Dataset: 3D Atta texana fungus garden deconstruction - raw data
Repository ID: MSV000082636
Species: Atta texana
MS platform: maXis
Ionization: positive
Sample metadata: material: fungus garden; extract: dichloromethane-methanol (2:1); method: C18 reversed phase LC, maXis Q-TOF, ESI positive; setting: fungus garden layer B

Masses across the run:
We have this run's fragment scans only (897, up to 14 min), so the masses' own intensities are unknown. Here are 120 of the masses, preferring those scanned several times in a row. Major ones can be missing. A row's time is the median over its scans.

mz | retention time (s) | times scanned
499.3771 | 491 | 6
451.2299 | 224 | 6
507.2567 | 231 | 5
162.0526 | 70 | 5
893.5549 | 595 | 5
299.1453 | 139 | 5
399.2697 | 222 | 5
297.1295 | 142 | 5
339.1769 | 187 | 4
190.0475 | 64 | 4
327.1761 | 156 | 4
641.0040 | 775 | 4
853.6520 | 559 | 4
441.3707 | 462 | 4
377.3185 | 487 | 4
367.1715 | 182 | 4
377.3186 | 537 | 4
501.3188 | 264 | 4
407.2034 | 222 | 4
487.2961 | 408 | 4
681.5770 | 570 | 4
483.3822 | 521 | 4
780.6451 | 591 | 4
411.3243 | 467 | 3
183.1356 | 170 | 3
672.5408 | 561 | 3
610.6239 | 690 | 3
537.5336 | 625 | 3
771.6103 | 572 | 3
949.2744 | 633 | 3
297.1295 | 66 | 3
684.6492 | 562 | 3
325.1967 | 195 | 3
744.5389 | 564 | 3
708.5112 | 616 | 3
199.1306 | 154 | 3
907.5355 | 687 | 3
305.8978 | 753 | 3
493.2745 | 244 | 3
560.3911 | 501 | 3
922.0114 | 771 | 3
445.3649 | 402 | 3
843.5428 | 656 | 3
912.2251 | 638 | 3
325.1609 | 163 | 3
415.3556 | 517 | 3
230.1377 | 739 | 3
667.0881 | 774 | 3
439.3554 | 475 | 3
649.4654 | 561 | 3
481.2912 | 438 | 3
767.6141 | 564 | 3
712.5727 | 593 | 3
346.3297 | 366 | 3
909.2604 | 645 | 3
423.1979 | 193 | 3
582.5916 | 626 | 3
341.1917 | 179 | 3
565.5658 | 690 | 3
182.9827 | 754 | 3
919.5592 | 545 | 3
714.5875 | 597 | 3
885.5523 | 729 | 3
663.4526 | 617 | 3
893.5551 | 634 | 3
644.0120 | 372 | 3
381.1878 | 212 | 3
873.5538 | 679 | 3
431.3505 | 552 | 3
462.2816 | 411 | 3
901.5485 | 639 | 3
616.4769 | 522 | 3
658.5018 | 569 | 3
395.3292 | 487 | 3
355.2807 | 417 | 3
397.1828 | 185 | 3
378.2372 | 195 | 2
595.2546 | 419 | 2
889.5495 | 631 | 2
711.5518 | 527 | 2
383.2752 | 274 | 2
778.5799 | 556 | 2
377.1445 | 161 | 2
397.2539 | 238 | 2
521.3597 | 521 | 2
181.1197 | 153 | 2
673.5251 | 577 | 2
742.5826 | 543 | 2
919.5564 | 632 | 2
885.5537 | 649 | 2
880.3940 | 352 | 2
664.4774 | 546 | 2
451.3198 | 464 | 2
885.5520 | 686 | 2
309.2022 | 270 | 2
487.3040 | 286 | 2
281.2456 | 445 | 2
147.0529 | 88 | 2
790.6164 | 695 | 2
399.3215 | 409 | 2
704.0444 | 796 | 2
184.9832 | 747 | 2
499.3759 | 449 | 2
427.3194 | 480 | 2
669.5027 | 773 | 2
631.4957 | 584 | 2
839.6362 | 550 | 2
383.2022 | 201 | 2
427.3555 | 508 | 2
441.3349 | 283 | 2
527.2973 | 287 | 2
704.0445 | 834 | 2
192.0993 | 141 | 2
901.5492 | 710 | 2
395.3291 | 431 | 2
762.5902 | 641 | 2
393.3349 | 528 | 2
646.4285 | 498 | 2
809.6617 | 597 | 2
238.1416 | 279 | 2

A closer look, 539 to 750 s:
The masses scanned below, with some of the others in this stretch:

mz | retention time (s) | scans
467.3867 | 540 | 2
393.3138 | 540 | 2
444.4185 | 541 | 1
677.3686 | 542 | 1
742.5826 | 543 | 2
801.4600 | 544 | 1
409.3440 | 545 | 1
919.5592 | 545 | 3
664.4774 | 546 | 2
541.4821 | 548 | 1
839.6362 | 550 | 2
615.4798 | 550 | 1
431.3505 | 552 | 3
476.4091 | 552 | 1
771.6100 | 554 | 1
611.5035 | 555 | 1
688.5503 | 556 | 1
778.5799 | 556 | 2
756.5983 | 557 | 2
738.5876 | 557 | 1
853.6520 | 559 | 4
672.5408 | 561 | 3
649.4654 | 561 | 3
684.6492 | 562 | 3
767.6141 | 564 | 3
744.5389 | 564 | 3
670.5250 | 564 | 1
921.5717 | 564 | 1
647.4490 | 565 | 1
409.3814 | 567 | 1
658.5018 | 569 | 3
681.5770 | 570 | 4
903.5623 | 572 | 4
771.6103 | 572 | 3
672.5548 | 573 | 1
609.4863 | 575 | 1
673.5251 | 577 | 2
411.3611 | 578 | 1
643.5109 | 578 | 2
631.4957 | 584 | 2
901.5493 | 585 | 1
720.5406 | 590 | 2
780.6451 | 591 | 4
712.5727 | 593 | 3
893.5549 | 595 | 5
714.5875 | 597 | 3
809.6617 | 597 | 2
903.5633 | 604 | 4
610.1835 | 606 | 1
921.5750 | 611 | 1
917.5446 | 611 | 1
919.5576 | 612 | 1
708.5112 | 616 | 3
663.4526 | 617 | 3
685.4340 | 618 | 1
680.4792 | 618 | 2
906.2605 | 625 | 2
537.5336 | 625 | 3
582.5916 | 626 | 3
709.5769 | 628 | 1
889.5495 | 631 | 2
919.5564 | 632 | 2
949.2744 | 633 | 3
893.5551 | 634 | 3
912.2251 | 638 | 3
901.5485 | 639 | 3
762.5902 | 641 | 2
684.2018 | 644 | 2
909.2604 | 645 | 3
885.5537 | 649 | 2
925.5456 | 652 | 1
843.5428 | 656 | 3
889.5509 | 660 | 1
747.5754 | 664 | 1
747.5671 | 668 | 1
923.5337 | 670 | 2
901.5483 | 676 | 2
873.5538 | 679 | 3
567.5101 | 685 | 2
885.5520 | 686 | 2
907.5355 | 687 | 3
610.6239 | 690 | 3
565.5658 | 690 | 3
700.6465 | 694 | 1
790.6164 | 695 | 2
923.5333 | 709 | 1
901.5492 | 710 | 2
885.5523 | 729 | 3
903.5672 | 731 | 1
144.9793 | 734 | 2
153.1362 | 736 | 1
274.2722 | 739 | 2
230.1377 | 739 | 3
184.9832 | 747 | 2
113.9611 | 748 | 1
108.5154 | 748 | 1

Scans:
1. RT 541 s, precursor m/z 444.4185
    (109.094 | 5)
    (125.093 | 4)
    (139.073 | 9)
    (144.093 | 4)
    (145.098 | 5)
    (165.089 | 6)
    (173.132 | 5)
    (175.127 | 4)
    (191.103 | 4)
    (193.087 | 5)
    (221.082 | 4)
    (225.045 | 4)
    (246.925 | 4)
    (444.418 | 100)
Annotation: Ion formula probably C30H54NO+. This scan alone may not settle the call.

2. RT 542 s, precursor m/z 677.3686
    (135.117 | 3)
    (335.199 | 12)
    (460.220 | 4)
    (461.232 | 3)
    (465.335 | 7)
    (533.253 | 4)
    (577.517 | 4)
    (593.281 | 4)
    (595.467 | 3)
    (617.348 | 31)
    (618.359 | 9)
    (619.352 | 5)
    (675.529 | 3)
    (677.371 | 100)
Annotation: Ion formula probably C41H49N4O5+.
Peak formulas, by exact mass:
  677.371 C41H49N4O5+ (precursor)
  617.348 C39H45N4O3+ (C2H4O2 lost)
  533.253 C33H33N4O3+
  135.117 C10H15+

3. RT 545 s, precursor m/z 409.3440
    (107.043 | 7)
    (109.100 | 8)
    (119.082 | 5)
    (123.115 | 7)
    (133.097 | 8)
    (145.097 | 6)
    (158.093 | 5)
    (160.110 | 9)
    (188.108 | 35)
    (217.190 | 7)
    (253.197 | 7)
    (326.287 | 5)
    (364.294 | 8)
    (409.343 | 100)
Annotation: Low-mass fragments fit 145.097 C6H13N2O2+, 133.097 C5H13N2O2+. Candidate ion formulas, none certain: C24H45N2O3+, score 0.12.

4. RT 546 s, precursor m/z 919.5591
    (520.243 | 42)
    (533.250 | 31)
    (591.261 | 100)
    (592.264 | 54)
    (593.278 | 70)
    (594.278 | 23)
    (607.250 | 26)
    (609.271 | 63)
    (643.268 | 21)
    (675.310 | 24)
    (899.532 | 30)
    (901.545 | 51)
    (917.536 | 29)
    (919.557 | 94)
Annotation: C55H75N4O8+; most likely C55H74N4O8 as [M+H]+. No structure assigned.
Peak formulas, by exact mass:
  919.557 C55H75N4O8+ (precursor)
  901.545 C55H73N4O7+ (H2O lost)
  609.271 C35H37N4O6+
  594.278 C32H40N3O8+
  593.278 C35H37N4O5+
  592.264 C32H38N3O8+
  591.261 C35H35N4O5+
  533.250 C32H37O7+
  520.243 C29H34N3O6+

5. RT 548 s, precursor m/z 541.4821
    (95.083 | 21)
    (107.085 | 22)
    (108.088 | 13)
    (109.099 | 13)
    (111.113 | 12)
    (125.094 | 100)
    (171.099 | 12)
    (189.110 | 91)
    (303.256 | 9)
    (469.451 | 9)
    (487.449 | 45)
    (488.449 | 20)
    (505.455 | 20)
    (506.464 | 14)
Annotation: Ion formula probably C33H65O5+. Some main peaks are unassigned, so the spectrum may be mixed.

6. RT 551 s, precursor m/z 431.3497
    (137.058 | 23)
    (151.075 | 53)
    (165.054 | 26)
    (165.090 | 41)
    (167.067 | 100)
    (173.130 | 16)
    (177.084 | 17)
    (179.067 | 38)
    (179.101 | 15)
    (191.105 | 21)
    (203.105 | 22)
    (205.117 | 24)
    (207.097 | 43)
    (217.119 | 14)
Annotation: Ion formula probably C28H47O3+. This scan alone may not settle the call. Some main peaks are unassigned, so the spectrum may be mixed.

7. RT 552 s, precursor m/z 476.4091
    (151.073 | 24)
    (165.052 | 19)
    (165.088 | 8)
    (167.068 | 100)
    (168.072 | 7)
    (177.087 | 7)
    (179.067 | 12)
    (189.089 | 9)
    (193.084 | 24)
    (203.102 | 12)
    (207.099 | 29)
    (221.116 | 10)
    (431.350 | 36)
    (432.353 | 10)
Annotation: Ion formula probably C30H54NO3+. This scan alone may not settle the call. Some main peaks are unassigned, so the spectrum may be mixed.

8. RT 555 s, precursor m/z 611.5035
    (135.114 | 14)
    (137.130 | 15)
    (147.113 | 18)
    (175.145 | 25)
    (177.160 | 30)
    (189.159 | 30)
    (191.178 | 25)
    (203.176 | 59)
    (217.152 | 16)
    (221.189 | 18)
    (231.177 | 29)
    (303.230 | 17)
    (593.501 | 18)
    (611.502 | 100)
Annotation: Ion formula probably C40H67O4+. This scan alone may not settle the call. Some main peaks are unassigned, so the spectrum may be mixed.

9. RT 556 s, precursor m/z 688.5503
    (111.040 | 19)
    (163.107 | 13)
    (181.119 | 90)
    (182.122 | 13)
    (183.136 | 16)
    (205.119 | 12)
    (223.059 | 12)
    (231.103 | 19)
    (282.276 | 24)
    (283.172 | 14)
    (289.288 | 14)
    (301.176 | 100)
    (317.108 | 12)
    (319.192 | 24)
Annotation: Low-mass fragments fit 163.107 C6H15N2O3+.

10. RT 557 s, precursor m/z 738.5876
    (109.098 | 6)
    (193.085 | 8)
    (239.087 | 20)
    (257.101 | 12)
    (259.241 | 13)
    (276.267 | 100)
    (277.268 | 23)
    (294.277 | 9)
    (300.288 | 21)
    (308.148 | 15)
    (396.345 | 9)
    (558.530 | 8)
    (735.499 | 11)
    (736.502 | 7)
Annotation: Likely the lipid HexCer 37:3;O2 (C43H79NO8, [M+H]+). This scan alone may not settle the call.
Peak formulas, by exact mass:
  308.148 C16H22NO5+
  276.267 C19H34N+
  259.241 C19H31+
  257.101 C12H17O6+
  193.085 C11H13O3+

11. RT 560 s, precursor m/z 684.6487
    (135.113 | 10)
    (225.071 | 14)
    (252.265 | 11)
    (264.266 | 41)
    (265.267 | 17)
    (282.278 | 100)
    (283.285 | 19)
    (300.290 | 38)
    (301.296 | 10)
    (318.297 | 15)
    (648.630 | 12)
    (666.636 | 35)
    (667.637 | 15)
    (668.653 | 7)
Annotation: Likely the lipid Cer 42:0;O4 (C42H85NO5, [M+H]+). This scan alone may not settle the call.
Peak formulas, by exact mass:
  666.636 C42H84NO4+ (H2O lost)
  648.630 C42H82NO3+ (2 H2O lost)
  300.290 C18H38NO2+
  282.278 C18H36NO+

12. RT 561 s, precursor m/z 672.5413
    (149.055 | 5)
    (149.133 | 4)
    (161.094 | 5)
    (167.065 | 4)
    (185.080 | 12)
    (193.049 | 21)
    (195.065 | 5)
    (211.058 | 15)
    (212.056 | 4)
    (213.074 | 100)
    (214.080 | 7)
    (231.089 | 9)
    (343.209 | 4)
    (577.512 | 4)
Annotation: Ion formula probably C38H74NO8+. This scan alone may not settle the call.

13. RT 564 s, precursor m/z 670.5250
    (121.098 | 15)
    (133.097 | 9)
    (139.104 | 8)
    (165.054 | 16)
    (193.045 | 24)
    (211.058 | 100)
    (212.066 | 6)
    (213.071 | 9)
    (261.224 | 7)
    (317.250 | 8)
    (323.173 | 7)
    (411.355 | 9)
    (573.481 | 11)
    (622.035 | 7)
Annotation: Ion formula probably C38H72NO8+. This scan alone may not settle the call.

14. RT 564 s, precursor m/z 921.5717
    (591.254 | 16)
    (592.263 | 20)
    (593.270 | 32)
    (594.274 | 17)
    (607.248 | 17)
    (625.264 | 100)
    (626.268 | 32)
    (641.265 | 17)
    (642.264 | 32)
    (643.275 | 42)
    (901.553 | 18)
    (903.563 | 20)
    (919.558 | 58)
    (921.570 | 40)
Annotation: Ion formula probably C55H77N4O8+. Another ion of the same compound would help confirm this.
Peak formulas, by exact mass:
  921.570 C55H77N4O8+ (precursor)
  903.563 C55H75N4O7+ (H2O lost)
  643.275 C35H39N4O8+
  625.264 C35H37N4O7+
  594.274 C36H38N2O6+•
  593.270 C32H39N3O8+•
  592.263 C32H38N3O8+

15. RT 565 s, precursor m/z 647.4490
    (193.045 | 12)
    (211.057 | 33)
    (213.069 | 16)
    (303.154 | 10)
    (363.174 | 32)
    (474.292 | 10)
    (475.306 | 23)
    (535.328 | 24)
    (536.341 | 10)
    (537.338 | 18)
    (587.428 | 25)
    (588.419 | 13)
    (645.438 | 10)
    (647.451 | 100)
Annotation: The ion is C36H64NaO8+. This scan alone may not settle the call.

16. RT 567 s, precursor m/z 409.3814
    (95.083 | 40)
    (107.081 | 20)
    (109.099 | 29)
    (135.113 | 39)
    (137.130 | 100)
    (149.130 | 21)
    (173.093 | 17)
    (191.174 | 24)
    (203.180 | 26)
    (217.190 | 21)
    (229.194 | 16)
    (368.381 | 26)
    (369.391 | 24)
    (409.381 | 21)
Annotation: Ion formula probably C30H49+. This scan alone may not settle the call. Some main peaks are unassigned, so the spectrum may be mixed.

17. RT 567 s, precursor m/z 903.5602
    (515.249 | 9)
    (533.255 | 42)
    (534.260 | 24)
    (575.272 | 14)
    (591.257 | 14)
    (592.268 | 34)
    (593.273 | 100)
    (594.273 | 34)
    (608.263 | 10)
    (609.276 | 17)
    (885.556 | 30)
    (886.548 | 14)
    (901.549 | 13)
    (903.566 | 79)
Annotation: Ion formula probably C55H75N4O7+.
Peak formulas, by exact mass:
  903.566 C55H75N4O7+ (precursor)
  885.556 C55H73N4O6+ (H2O lost)
  608.263 C37H38NO7+
  594.273 C36H38N2O6+•
  593.273 C35H37N4O5+
  592.268 C37H38NO6+
  591.257 C35H35N4O5+
  575.272 C33H39N2O7+
  534.260 C30H36N3O6+
  515.249 C26H35N4O7+

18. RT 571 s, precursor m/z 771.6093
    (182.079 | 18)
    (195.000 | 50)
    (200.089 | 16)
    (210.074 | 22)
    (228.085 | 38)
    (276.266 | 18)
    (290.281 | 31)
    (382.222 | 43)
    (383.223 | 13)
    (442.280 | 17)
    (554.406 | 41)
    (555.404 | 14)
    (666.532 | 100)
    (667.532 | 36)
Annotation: Not annotated.

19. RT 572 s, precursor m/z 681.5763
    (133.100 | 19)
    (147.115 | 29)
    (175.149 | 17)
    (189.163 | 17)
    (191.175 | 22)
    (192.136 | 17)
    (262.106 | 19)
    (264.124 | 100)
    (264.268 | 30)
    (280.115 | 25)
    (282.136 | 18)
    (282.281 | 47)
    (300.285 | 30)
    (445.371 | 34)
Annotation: Ion formula probably C40H77N2O6+.

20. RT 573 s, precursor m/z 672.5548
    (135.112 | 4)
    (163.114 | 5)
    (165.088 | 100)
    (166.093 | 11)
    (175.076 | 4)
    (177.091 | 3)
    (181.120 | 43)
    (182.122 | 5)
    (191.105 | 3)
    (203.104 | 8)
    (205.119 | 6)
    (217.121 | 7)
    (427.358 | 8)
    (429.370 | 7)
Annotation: Ion formula probably C42H74NO5+. This scan alone may not settle the call. Some main peaks are unassigned, so the spectrum may be mixed.

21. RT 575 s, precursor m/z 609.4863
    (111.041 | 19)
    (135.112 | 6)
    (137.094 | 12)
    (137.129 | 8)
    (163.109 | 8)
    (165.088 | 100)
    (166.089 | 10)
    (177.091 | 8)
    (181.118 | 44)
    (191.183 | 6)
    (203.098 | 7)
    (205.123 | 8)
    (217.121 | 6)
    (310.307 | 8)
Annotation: Ion formula probably C40H65O4+. This scan alone may not settle the call. Some main peaks are unassigned, so the spectrum may be mixed.

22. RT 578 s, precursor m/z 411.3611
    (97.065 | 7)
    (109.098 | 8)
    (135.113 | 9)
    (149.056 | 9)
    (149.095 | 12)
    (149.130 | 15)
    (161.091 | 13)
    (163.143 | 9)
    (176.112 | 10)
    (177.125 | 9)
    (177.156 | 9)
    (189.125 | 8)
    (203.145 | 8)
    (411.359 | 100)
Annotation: Low-mass fragments fit 163.143 C7H19N2O2+, 161.091 C6H13N2O3+, 135.113 C5H15N2O2+.

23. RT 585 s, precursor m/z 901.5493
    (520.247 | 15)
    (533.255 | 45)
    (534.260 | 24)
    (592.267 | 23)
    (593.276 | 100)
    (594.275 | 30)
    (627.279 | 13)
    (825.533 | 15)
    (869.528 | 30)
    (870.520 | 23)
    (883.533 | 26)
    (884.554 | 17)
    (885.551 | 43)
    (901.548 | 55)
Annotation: Ion formula probably C55H73N4O7+. This scan alone may not settle the call.
Peak formulas, by exact mass:
  901.548 C55H73N4O7+ (precursor)
  883.533 C55H71N4O6+ (H2O lost)
  825.533 C53H69N4O4+ (C2H4O3 lost)
  627.279 C35H39N4O7+
  593.276 C35H37N4O5+
  592.267 C37H38NO6+
  534.260 C30H36N3O6+
  520.247 C34H34NO4+

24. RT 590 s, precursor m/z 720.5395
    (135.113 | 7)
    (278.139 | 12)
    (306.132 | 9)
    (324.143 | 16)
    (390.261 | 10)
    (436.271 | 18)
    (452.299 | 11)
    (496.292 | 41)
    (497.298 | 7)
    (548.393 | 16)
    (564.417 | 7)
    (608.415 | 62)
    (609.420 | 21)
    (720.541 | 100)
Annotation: Low-mass fragments fit 135.113 C5H15N2O2+.

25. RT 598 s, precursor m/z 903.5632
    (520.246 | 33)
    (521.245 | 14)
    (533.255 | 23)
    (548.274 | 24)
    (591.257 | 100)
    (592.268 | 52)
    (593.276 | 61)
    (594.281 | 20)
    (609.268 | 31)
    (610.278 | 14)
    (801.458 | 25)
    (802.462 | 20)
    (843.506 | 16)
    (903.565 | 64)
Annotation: C55H75N4O7+; most likely C55H74N4O7 as [M+H]+. No structure assigned.
Peak formulas, by exact mass:
  903.565 C55H75N4O7+ (precursor)
  843.506 C52H67N4O6+ (C3H8O lost)
  802.462 C49H62N4O6+•
  801.458 C49H61N4O6+
  610.278 C37H40NO7+
  609.268 C35H37N4O6+
  593.276 C35H37N4O5+
  592.268 C37H38NO6+
  591.257 C35H35N4O5+
  548.274 C31H38N3O6+
  521.245 C33H33N2O4+

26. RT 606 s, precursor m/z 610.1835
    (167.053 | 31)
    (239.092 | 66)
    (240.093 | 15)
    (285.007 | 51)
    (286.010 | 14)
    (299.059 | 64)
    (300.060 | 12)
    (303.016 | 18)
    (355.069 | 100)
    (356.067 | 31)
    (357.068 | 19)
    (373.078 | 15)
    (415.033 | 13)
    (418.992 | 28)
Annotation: Likely siloxane background ion. This scan alone may not settle the call.

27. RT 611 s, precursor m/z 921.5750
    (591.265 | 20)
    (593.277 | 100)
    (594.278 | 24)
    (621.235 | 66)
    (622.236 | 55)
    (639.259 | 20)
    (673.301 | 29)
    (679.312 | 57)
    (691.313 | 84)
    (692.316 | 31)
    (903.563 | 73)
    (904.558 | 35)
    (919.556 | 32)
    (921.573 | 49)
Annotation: Ion formula probably C55H77N4O8+.
Peak formulas, by exact mass:
  921.573 C55H77N4O8+ (precursor)
  903.563 C55H75N4O7+ (H2O lost)
  691.313 C42H45NO8+•
  679.312 C39H43N4O7+
  639.259 C36H37N3O8+•
  621.235 C37H35NO8+•
  593.277 C35H37N4O5+

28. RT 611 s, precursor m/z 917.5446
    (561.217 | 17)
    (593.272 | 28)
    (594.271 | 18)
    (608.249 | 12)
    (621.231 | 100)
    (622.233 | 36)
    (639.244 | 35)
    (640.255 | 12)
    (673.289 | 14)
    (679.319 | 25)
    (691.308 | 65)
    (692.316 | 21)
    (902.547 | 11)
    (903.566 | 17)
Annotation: C55H73N4O8+; most likely C55H72N4O8 as [M+H]+. No structure assigned. This scan alone may not settle the call.
Peak formulas, by exact mass:
  673.289 C41H41N2O7+
  640.255 C35H36N4O8+•
  639.244 C35H35N4O8+
  621.231 C35H33N4O7+
  608.249 C36H36N2O7+•
  593.272 C32H39N3O8+•

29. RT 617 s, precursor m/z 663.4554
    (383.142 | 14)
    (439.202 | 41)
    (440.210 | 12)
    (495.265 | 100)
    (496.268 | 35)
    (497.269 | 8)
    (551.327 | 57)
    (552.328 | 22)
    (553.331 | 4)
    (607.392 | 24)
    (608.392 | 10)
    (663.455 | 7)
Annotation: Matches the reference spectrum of Tris(2,4-di-tert-butylphenyl)phosphate. Formula C42H63O4P, ion [M+H]+, structure CC(C)(C)c1ccc(OP(=O)(Oc2ccc(C(C)(C)C)cc2C(C)(C)C)Oc2ccc(C(C)(C)C)cc2C(C)(C)C)c(C(C)(C)C)c1.
Peak formulas, by exact mass:
  663.455 C42H64O4P+ (precursor)
  607.392 C38H56O4P+ (C4H8 lost)
  551.327 C34H48O4P+
  495.265 C30H40O4P+
  440.210 C26H33O4P+•
  439.202 C26H32O4P+
  383.142 C22H24O4P+

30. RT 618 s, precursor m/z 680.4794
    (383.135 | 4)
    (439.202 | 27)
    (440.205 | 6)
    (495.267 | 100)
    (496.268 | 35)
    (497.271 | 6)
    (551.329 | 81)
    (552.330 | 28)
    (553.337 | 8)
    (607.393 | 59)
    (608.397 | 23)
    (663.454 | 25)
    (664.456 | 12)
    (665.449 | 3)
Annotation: Appears at about the same time as scan 29, and together they fit one molecule, C42H63O4P, as [M+H]+ there and [M+NH4]+ here. [M+NH4]+ of C42H63O4P, probably Tris(2,4-di-tert-butylphenyl)phosphate, CC(C)(C)c1ccc(OP(=O)(Oc2ccc(C(C)(C)C)cc2C(C)(C)C)Oc2ccc(C(C)(C)C)cc2C(C)(C)C)c(C(C)(C)C)c1.
Ranked candidates for C42H63O4P [M+NH4]+:
  Tris(2,4-di-tert-butylphenyl)phosphate, CC(C)(C)c1ccc(OP(=O)(Oc2ccc(C(C)(C)C)cc2C(C)(C)C)Oc2ccc(C(C)(C)C)cc2C(C)(C)C)c(C(C)(C)C)c1 (80%)
  something else (20%)
Peak formulas, by exact mass:
  663.454 C42H64O4P+ (NH3 lost)
  607.393 C38H56O4P+ (C4H11N lost)
  551.329 C34H48O4P+
  495.267 C30H40O4P+
  439.202 C26H32O4P+

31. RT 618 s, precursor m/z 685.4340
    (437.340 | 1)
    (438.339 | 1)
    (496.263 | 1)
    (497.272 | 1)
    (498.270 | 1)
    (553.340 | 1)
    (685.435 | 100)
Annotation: Appears at about the same time as scan 29, and together they fit one molecule, C42H63O4P, as [M+H]+ there and [M+Na]+ here. So this ion is probably C42H63NaO4P+.

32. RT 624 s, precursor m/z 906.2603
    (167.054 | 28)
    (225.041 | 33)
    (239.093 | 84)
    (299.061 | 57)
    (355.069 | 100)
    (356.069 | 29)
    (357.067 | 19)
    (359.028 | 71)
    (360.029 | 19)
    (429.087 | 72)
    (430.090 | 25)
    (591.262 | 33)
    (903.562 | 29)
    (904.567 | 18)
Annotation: Likely siloxane background ion.

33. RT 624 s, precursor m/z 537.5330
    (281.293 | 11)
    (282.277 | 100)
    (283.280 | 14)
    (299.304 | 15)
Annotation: Ion formula probably C34H69N2O2+. This scan alone may not settle the call.

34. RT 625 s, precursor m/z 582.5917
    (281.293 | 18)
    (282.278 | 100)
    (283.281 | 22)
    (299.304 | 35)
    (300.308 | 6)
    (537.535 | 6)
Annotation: Likely N-[2-(hexadecanoylamino)ethyl]octadecanamide, CCCCCCCCCCCCCCCCCC(=O)NCCNC(=O)CCCCCCCCCCCCCCC or a close isomer (C36H72N2O2, [M+NH4]+).
Peak formulas, by exact mass:
  537.535 C34H69N2O2+ (C2H7N lost)
  299.304 C18H39N2O+
  282.278 C18H36NO+

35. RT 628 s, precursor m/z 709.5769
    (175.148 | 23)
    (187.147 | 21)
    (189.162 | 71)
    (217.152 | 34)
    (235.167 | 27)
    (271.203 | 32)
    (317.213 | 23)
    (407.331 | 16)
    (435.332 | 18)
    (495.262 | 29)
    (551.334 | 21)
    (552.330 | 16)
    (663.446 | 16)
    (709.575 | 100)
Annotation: Ion formula probably C46H77O5+. This scan alone may not settle the call.

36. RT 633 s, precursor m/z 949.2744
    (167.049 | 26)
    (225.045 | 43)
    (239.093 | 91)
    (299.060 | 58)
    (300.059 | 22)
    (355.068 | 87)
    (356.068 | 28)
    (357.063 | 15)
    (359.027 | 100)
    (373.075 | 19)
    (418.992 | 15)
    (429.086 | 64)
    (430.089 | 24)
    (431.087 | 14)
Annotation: Likely siloxane background ion.

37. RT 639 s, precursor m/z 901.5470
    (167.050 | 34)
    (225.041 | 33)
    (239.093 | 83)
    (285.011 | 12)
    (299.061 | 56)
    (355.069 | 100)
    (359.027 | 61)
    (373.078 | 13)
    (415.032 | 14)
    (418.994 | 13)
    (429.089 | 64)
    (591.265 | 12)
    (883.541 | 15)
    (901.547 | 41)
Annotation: Likely siloxane background ion.

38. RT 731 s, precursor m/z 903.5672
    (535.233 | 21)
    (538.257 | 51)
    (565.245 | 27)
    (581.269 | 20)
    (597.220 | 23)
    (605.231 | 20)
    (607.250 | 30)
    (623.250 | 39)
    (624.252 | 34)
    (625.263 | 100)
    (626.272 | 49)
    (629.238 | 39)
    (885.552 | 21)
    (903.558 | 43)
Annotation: Ion formula probably C55H75N4O7+.
Ranked candidates for C55H74N4O7 [M+H]+:
  C=Cc1c(C)c2cc3nc(c4c5nc(cc6[nH]c(cc1[nH]2)c(C)c6CC)C(C)=C5C(=O)OC4(O)C(=O)OC)C(CCC(=O)OCC=C(C)CCCC(C)CCCC(C)CCCC(C)C)C3C (16%)
  CCC1=C(C)C2=NC1=CC1=C(C)C3=C(O)C(O)(C(=O)OC)C(=C4NC(=CC5=NC(=C2)C(C(C)=O)=C5C)C(C)C4CCC(=O)OCC=C(C)CCCC(C)CCCC(C)CCCC(C)C)C3=N1 (8%)
  something else (76%)
Peak formulas, by exact mass:
  903.558 C55H75N4O7+ (precursor)
  885.552 C55H73N4O6+ (H2O lost)
  626.272 C35H38N4O7+•
  625.263 C35H37N4O7+
  623.250 C35H35N4O7+
  605.231 C36H33N2O7+
  565.245 C33H33N4O5+
  535.233 C32H31N4O4+

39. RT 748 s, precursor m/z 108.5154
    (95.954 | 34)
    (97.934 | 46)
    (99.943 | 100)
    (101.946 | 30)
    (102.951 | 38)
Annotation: Likely inorganic or metal-containing ion. This scan alone may not settle the call.

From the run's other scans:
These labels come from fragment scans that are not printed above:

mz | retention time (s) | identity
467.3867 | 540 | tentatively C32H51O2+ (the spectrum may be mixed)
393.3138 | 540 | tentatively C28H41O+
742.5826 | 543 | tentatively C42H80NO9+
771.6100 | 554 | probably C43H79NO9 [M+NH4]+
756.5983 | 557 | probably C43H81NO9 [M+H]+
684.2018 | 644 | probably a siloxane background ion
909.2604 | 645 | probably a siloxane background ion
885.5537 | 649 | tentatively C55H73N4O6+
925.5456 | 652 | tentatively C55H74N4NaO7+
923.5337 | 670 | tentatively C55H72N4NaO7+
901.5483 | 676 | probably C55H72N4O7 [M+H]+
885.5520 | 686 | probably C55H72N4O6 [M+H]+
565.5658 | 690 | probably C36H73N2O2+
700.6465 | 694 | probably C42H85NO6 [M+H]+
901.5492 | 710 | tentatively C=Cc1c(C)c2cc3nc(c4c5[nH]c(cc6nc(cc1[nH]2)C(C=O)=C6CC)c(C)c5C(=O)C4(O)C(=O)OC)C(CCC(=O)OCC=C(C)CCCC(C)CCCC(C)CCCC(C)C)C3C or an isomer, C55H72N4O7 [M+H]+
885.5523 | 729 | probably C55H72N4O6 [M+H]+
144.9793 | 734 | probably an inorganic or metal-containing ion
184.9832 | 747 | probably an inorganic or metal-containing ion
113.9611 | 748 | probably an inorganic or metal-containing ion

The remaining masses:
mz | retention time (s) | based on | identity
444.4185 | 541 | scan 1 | tentatively C30H54NO+
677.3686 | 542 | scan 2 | tentatively C41H49N4O5+
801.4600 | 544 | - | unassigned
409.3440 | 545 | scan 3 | unassigned
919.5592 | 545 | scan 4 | probably C55H74N4O8 [M+H]+
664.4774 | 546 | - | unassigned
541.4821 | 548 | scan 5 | tentatively C33H65O5+ (the spectrum may be mixed)
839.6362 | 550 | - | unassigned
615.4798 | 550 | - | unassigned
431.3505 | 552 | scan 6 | tentatively C28H47O3+ (the spectrum may be mixed)
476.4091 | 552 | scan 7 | tentatively C30H54NO3+ (the spectrum may be mixed)
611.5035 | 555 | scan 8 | tentatively C40H67O4+ (the spectrum may be mixed)
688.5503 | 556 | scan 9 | unassigned
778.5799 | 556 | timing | probably [M+Na]+ of the molecule that gives 756.5983 (C43H81NO9)
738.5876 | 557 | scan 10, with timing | likely HexCer 37:3;O2, C43H79NO8 [M+H]+, though it may just be [M+H-H2O]+ of the molecule that gives 756.5983 (C43H81NO9)
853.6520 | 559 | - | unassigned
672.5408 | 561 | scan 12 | tentatively C38H74NO8+
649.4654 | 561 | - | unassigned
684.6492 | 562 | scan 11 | likely Cer 42:0;O4, C42H85NO5 [M+H]+
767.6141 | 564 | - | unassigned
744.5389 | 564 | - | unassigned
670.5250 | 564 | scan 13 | tentatively C38H72NO8+
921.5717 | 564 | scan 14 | tentatively C55H77N4O8+
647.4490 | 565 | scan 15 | probably C36H64NaO8+
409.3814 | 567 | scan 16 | tentatively C30H49+ (the spectrum may be mixed)
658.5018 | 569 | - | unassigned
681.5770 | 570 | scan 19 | tentatively C40H77N2O6+
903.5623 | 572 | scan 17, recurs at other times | tentatively C55H75N4O7+ (perhaps background, or a peak's tail)
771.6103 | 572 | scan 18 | unassigned
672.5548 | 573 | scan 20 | tentatively C42H74NO5+ (the spectrum may be mixed)
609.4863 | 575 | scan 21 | tentatively C40H65O4+ (the spectrum may be mixed)
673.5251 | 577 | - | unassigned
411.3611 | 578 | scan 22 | unassigned
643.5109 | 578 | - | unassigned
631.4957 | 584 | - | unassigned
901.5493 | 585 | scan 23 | tentatively C55H73N4O7+
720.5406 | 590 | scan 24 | unassigned
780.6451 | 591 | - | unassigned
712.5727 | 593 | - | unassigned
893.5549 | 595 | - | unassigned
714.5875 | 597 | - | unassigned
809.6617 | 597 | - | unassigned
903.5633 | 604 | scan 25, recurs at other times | probably C55H74N4O7 [M+H]+ (perhaps background, or a peak's tail)
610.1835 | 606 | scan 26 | probably a siloxane background ion
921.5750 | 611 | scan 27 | tentatively C55H77N4O8+
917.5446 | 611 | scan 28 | probably C55H72N4O8 [M+H]+
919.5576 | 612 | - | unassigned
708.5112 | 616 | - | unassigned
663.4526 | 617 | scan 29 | putatively Tris(2,4-di-tert-butylphenyl)phosphate, C42H63O4P [M+H]+, usually a lab contaminant
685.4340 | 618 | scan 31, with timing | probably [M+Na]+ of the molecule that gives 663.4526 (putatively Tris(2,4-di-tert-butylphenyl)phosphate), usually a lab contaminant
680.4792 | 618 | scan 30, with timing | probably [M+NH4]+ of the molecule that gives 663.4526 (putatively Tris(2,4-di-tert-butylphenyl)phosphate), usually a lab contaminant
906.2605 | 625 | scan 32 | probably a siloxane background ion
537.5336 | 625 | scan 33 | tentatively C34H69N2O2+
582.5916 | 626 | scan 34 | likely N-[2-(hexadecanoylamino)ethyl]octadecanamide or an isomer, C36H72N2O2 [M+NH4]+, usually a lab contaminant
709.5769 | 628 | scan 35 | tentatively C46H77O5+
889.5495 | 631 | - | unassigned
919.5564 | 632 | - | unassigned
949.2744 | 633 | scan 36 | probably a siloxane background ion
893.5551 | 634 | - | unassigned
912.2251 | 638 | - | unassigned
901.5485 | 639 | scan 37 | probably a siloxane background ion
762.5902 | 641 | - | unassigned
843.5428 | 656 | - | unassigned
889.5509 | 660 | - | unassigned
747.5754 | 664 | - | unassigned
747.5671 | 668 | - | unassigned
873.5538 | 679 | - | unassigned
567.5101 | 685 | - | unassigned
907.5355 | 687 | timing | probably [M+Na]+ of the molecule that gives 885.5520 (C55H72N4O6)
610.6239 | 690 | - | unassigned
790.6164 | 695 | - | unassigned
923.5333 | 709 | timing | probably [M+Na]+ of the molecule that gives 901.5492 (C55H72N4O7)
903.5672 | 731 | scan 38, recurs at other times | tentatively C55H75N4O7+ (perhaps background, or a peak's tail)
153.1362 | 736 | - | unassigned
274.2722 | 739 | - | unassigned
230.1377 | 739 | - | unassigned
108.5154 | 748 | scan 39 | probably an inorganic or metal-containing ion

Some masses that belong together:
- At 557 s, 2 masses probably come from one molecule, C43H81NO9: 756.5983 [M+H]+ and 778.5799 [M+Na]+.
- At 617 s, 3 masses probably come from one molecule, putatively Tris(2,4-di-tert-butylphenyl)phosphate (C42H63O4P), usually a lab contaminant: 663.4526 [M+H]+, 685.4340 [M+Na]+ and 680.4792 [M+NH4]+.
- At 686 s, 2 masses probably come from one molecule, C55H72N4O6: 885.5520 [M+H]+ and 907.5355 [M+Na]+.
- At 710 s, 2 masses probably come from one molecule, tentatively C=Cc1c(C)c2cc3nc(c4c5[nH]c(cc6nc(cc1[nH]2)C(C=O)=C6CC)c(C)c5C(=O)C4(O)C(=O)OC)C(CCC(=O)OCC=C(C)CCCC(C)CCCC(C)CCCC(C)C)C3C or an isomer (C55H72N4O7): 901.5492 [M+H]+ and 923.5333 [M+Na]+.